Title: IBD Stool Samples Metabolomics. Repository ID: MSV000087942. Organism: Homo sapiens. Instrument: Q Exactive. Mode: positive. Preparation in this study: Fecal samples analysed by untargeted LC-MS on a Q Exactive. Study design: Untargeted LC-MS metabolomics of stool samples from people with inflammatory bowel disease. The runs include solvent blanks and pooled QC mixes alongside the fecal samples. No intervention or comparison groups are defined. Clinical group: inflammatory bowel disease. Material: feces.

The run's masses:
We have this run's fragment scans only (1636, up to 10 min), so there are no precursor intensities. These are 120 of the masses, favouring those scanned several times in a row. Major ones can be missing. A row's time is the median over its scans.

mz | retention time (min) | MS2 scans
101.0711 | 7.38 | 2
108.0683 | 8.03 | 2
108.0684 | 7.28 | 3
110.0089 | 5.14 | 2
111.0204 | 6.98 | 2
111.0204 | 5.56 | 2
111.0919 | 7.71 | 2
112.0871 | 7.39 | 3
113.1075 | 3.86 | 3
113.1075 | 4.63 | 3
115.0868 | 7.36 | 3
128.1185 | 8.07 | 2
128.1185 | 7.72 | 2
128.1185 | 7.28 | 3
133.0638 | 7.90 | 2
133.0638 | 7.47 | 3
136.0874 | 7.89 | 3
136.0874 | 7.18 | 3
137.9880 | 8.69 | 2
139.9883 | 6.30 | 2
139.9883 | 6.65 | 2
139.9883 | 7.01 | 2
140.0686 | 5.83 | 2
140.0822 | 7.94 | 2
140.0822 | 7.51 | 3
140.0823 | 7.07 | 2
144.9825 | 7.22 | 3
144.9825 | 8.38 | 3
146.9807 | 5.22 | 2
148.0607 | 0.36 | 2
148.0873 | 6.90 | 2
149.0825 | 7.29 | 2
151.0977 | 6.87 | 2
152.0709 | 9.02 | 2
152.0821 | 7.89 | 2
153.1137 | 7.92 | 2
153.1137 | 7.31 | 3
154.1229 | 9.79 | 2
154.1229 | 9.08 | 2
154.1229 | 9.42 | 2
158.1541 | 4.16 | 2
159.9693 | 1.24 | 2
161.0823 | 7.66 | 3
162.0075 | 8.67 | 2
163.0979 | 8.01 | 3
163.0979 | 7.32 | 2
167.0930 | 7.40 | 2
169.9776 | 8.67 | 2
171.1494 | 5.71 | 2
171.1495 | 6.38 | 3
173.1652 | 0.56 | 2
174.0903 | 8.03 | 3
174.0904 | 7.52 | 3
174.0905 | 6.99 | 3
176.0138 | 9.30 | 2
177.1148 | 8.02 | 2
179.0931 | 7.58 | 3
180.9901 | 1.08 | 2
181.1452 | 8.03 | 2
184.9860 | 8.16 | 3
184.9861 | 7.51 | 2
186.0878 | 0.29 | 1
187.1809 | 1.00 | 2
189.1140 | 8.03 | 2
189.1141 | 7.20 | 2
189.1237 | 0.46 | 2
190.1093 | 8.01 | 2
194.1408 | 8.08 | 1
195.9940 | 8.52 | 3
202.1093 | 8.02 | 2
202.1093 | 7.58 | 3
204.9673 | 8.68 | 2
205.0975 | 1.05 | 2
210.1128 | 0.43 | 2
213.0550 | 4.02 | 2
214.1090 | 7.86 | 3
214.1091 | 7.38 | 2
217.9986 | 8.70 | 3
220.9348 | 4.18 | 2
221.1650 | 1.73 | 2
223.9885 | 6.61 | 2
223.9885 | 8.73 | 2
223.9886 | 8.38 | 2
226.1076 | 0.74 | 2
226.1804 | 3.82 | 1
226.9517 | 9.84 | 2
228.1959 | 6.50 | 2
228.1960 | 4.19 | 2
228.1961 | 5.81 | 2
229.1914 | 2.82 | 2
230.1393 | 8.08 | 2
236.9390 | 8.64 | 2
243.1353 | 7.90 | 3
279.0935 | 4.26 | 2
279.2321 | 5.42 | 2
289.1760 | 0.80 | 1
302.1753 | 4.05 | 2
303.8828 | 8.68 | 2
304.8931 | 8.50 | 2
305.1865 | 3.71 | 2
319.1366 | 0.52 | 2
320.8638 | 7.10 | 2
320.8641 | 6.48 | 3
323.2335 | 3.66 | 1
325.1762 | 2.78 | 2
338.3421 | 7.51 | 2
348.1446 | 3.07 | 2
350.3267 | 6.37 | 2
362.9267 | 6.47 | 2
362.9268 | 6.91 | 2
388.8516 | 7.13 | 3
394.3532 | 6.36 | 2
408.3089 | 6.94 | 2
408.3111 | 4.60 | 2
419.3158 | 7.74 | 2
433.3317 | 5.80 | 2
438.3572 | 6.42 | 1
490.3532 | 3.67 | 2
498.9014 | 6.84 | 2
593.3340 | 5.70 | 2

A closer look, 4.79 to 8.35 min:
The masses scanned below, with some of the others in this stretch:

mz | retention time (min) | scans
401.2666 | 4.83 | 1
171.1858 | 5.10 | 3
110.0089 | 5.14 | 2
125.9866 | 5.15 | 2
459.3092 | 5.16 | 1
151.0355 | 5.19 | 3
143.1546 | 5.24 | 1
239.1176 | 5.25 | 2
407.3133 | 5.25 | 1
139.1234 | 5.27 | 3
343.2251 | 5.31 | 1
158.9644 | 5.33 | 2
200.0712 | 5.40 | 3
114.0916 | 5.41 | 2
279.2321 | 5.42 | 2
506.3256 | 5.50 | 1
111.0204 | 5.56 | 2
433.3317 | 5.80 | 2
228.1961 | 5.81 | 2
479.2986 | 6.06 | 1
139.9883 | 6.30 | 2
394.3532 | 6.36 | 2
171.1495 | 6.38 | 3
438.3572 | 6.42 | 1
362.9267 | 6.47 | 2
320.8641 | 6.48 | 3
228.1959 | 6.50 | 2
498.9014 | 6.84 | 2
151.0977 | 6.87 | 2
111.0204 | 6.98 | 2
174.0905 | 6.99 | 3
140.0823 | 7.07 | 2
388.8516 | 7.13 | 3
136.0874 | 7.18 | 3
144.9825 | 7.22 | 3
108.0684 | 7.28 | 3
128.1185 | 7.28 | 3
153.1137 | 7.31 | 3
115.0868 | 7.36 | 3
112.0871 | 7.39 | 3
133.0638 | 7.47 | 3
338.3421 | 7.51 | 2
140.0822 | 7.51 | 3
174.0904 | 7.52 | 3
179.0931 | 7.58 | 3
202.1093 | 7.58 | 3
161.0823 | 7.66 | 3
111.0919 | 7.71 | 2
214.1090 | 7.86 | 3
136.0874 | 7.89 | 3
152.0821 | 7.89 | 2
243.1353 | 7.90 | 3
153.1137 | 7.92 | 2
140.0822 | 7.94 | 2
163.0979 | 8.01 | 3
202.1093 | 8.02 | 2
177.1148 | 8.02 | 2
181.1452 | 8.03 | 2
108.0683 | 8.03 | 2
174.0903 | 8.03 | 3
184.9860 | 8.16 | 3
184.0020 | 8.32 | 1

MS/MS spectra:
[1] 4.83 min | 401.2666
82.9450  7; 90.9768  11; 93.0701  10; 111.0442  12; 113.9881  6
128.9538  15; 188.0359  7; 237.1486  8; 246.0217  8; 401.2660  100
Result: Ion formula C23H38NaO4+; adduct and structure open. Another ion of the same compound would help confirm this.

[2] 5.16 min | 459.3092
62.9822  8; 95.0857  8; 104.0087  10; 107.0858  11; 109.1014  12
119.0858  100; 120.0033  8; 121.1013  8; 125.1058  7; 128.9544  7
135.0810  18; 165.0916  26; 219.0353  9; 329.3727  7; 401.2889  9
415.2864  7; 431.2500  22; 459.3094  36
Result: [M+Na]+ of C26H44O5; probably CCOC(=O)CCC(C)C1CCC2C3C(O)CC4CC(O)CCC4(C)C3CC(O)C12C or a near isomer. Likely class: Steroids and steroid derivatives. Another ion of the same compound would help confirm this.
Peak assignments:
- 459.3094 = C26H44NaO5+ (precursor)
- 165.0916 = C10H13O2+
- 135.0810 = C9H11O+
- 121.1013 = C9H13+
- 119.0858 = C9H11+
- 109.1014 = C8H13+
- 107.0858 = C8H11+
- 95.0857 = C7H11+

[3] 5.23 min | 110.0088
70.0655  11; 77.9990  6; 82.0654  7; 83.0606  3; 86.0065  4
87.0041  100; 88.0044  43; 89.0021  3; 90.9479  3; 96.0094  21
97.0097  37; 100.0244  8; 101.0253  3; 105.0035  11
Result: Reads as magnesium adduct ion (MgC3H4NO2+).

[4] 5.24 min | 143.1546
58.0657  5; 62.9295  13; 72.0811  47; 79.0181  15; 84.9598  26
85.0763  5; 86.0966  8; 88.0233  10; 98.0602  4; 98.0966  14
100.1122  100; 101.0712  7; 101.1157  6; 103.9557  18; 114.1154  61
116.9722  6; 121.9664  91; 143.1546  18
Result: Ion C8H19N2+, likely [M+H]+ of C8H18N2; structure open.
Peak assignments:
- 143.1546 = C8H19N2+ (precursor)
- 100.1122 = C6H14N+ loss of C2H5N
- 98.0966 = C6H12N+ loss of C2H7N
- 86.0966 = C5H12N+ loss of C3H7N
- 85.0763 = C4H9N2+ loss of C4H10
- 72.0811 = C4H10N+ loss of C4H9N
- 58.0657 = C3H8N+ loss of C5H11N

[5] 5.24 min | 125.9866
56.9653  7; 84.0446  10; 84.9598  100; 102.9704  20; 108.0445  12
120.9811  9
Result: Reads as calcium adduct ion (CaC3H4NO2+).

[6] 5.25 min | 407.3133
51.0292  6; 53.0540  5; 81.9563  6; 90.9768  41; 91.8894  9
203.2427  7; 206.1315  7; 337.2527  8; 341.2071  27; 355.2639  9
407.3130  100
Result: Best ion formula, uncertain: C23H44NaO4+. Another ion of the same compound would help confirm this.

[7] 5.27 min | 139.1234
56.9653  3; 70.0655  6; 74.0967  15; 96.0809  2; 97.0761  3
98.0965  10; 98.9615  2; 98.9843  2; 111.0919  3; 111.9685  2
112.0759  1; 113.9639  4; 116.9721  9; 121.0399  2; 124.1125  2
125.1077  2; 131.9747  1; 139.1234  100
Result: Best ion formula, uncertain: C8H15N2+. The call may need more than this one scan.
Peak assignments:
- 139.1234 = C8H15N2+ (precursor)
- 125.1077 = C7H13N2+ loss of CH2
- 111.0919 = C6H11N2+ loss of C2H4
- 98.0965 = C6H12N+ loss of C2H3N
- 97.0761 = C5H9N2+ loss of C3H6
- 96.0809 = C6H10N+ loss of C2H5N
- 74.0967 = C4H12N+ loss of C4H3N
- 70.0655 = C4H8N+ loss of C4H7N

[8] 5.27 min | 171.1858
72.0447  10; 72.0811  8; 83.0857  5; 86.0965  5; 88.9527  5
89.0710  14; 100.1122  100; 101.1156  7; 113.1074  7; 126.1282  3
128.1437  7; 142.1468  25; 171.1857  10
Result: Ion C10H23N2+, likely [M+H]+ of C10H22N2; structure open.
Peak assignments:
- 171.1857 = C10H23N2+ (precursor)
- 128.1437 = C8H18N+ loss of C2H5N
- 113.1074 = C6H13N2+ loss of C4H10
- 100.1122 = C6H14N+ loss of C4H9N
- 86.0965 = C5H12N+ loss of C5H11N
- 83.0857 = C6H11+ loss of C4H12N2
- 72.0811 = C4H10N+ loss of C6H13N
Possible structures for C10H22N2 [M+H]+ (probability):
- N,N,N',N'-tetraethylethene-1,2-diamine, CCN(C=CN(CC)CC)CC: 17%
- other: 83%

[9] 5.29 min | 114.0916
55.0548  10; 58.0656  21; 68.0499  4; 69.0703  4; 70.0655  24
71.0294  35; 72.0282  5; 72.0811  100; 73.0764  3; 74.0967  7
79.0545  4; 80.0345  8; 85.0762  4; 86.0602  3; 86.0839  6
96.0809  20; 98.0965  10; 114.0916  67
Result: Ion C6H12NO+, likely [M+H]+ of C6H11NO; structure open.
Peak assignments:
- 114.0916 = C6H12NO+ (precursor)
- 96.0809 = C6H10N+ loss of H2O
- 72.0811 = C4H10N+ loss of C2H2O
- 70.0655 = C4H8N+ loss of C2H4O
- 68.0499 = C4H6N+ loss of C2H6O
- 58.0656 = C3H8N+ loss of C3H4O
- 55.0548 = C4H7+ loss of C2H5NO
Possible structures for C6H11NO [M+H]+ (probability):
- 3-iminohexan-2-one, CCCC(=N)C(C)=O: 8%
- 2-Acetylpyrrolidine, CC(=O)C1CCCN1: 5%
- 5-iminohexan-2-one, CC(=N)CCC(C)=O: 3%
- other: 84%

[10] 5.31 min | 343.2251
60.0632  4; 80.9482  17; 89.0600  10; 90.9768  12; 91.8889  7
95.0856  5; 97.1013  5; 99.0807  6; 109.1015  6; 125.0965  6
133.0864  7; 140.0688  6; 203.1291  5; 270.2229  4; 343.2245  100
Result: Ion formula C20H32NaO3+; adduct and structure open. Another ion of the same compound would help confirm this.

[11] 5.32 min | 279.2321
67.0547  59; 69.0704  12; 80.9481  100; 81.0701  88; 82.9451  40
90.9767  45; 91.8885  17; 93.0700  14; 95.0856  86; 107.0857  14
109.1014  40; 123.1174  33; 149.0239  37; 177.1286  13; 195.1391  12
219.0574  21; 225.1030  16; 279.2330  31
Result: Ion formula C18H31O2+; adduct and structure open.
Peak assignments:
- 279.2330 = C18H31O2+ (precursor)
- 195.1391 = C12H19O2+ loss of C6H12
- 177.1286 = C12H17O+
- 123.1174 = C9H15+
- 109.1014 = C8H13+
- 107.0857 = C8H11+
- 95.0856 = C7H11+
- 93.0700 = C7H9+
- 81.0701 = C6H9+
- 69.0704 = C5H9+
- 67.0547 = C5H7+

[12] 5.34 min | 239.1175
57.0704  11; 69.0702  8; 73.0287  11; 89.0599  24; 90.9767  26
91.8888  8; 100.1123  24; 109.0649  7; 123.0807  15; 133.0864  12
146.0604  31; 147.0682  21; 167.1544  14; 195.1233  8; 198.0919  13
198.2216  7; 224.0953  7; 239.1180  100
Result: Best ion formula, uncertain: C15H15N2O+. This scan alone may not settle the call.

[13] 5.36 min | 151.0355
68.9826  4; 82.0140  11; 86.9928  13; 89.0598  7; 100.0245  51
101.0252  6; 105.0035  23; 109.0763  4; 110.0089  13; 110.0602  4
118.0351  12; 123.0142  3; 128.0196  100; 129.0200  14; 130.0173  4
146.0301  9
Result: Reads as magnesium adduct ion (MgC5H7N2O2+).

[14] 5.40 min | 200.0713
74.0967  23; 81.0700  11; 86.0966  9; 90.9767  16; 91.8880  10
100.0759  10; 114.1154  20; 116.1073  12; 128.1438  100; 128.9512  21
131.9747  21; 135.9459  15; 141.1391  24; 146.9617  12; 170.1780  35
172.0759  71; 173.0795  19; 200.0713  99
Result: Mass differences fit CO to 172.0759.

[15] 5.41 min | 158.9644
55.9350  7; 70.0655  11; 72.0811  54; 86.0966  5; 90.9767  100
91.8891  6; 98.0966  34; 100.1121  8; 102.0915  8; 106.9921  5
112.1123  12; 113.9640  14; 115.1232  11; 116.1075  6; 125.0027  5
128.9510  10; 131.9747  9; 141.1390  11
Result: Reads as salt cluster ion. This scan alone may not settle the call.

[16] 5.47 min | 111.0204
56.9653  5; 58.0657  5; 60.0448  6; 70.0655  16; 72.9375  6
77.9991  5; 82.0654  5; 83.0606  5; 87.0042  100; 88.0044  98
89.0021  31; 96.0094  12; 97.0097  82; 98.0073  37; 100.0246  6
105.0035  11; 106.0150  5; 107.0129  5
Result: Unknown.

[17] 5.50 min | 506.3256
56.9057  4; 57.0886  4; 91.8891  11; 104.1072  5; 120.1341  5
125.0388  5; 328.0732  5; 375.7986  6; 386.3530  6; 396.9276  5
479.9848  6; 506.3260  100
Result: Ion formula C30H45NNaO4+; adduct and structure open. Another ion of the same compound would help confirm this.

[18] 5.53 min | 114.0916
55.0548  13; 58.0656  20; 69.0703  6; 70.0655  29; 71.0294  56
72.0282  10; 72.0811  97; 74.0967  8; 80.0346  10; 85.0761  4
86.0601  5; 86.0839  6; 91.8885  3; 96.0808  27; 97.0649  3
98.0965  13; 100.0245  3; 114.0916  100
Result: Ion C6H12NO+, likely [M+H]+ of C6H11NO; structure open.
Peak assignments:
- 114.0916 = C6H12NO+ (precursor)
- 96.0808 = C6H10N+ loss of H2O
- 86.0601 = C4H8NO+ loss of C2H4
- 72.0811 = C4H10N+ loss of C2H2O
- 70.0655 = C4H8N+ loss of C2H4O
- 69.0703 = C5H9+ loss of CH3NO
- 58.0656 = C3H8N+ loss of C3H4O
- 55.0548 = C4H7+ loss of C2H5NO
Possible structures for C6H11NO [M+H]+ (probability):
- 3-iminohexan-2-one, CCCC(=N)C(C)=O: 8%
- 2-Acetylpyrrolidine, CC(=O)C1CCCN1: 5%
- 5-iminohexan-2-one, CC(=N)CCC(C)=O: 3%
- other: 84%

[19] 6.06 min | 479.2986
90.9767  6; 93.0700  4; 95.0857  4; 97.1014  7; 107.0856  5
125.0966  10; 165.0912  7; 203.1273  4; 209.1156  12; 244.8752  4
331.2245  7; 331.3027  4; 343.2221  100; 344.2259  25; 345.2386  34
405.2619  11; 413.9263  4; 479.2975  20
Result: Low-mass fragments fit 125.0966 C8H13O+, 107.0856 C8H11+, 97.1014 C7H13+.

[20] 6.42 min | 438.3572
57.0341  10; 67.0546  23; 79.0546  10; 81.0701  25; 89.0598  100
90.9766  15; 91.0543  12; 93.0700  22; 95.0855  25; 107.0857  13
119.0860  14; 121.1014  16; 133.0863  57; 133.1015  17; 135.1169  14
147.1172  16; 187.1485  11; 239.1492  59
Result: Ion C26H48NO4+, likely [M+NH4]+ of C26H44O4; structure open.
Peak assignments:
- 187.1485 = C14H19+
- 147.1172 = C11H15+
- 135.1169 = C10H15+
- 133.1015 = C10H13+
- 121.1014 = C9H13+
- 119.0860 = C9H11+
- 107.0857 = C8H11+
- 95.0855 = C7H11+
- 93.0700 = C7H9+
- 91.0543 = C7H7+
- 81.0701 = C6H9+
- 79.0546 = C6H7+
- 67.0546 = C5H7+
- 57.0341 = C3H5O+

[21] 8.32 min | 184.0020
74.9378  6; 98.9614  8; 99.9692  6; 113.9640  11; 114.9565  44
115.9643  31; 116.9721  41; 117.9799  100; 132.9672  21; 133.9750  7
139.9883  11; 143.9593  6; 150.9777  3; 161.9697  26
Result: Reads as inorganic or metal-containing ion.

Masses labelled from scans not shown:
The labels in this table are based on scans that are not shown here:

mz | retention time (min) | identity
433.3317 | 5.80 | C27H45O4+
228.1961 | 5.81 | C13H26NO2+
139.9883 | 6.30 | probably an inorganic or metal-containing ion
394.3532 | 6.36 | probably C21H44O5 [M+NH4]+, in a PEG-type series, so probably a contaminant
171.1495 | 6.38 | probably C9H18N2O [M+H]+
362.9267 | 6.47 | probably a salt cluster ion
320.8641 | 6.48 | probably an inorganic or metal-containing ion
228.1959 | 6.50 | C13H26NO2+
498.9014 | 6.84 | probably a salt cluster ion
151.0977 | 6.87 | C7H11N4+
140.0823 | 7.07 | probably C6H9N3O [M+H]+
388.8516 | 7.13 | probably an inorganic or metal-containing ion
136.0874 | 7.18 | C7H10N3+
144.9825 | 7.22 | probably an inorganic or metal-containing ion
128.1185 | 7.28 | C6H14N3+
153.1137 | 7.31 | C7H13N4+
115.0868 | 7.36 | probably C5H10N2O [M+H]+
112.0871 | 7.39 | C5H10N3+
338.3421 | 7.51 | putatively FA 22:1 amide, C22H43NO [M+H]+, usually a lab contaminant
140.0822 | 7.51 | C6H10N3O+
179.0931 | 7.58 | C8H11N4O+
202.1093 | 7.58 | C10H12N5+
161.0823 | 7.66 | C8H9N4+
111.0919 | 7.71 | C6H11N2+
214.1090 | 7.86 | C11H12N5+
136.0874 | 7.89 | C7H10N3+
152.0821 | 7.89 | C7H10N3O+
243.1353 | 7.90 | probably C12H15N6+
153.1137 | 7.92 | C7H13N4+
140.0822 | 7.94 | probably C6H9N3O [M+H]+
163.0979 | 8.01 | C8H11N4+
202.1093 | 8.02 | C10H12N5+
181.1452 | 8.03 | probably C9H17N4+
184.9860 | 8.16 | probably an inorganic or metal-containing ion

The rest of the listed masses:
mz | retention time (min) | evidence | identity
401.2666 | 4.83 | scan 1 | probably C23H38NaO4+
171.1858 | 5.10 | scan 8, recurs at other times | probably C10H22N2 [M+H]+ (perhaps background, or a peak's tail)
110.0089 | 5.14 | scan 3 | probably a magnesium adduct ion
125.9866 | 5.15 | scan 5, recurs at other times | probably a calcium adduct ion (perhaps background, or a peak's tail)
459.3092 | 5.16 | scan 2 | likely CCOC(=O)CCC(C)C1CCC2C3C(O)CC4CC(O)CCC4(C)C3CC(O)C12C or an isomer, C26H44O5 [M+Na]+
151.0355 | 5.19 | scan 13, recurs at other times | probably a magnesium adduct ion (perhaps background, or a peak's tail)
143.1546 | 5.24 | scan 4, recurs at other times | probably C8H18N2 [M+H]+ (perhaps background, or a peak's tail)
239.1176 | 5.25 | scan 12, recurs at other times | tentatively C15H15N2O+ (perhaps background, or a peak's tail)
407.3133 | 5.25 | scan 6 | tentatively C23H44NaO4+
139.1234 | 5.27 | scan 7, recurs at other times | tentatively C8H15N2+ (perhaps background, or a peak's tail)
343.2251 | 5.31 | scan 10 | probably C20H32NaO3+
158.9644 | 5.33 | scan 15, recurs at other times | probably a salt cluster ion (perhaps background, or a peak's tail)
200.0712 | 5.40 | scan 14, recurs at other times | no label (perhaps background, or a peak's tail)
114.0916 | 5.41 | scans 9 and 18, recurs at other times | probably C6H11NO [M+H]+ (perhaps background, or a peak's tail)
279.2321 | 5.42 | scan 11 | C18H31O2+
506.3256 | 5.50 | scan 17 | probably C30H45NNaO4+
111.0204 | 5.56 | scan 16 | no label
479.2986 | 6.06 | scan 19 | no label
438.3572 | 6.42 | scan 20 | probably C26H44O4 [M+NH4]+
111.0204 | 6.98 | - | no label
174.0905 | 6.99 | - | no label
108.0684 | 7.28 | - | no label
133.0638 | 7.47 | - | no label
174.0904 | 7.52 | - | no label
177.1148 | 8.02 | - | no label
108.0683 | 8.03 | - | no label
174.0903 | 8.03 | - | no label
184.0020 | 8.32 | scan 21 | probably an inorganic or metal-containing ion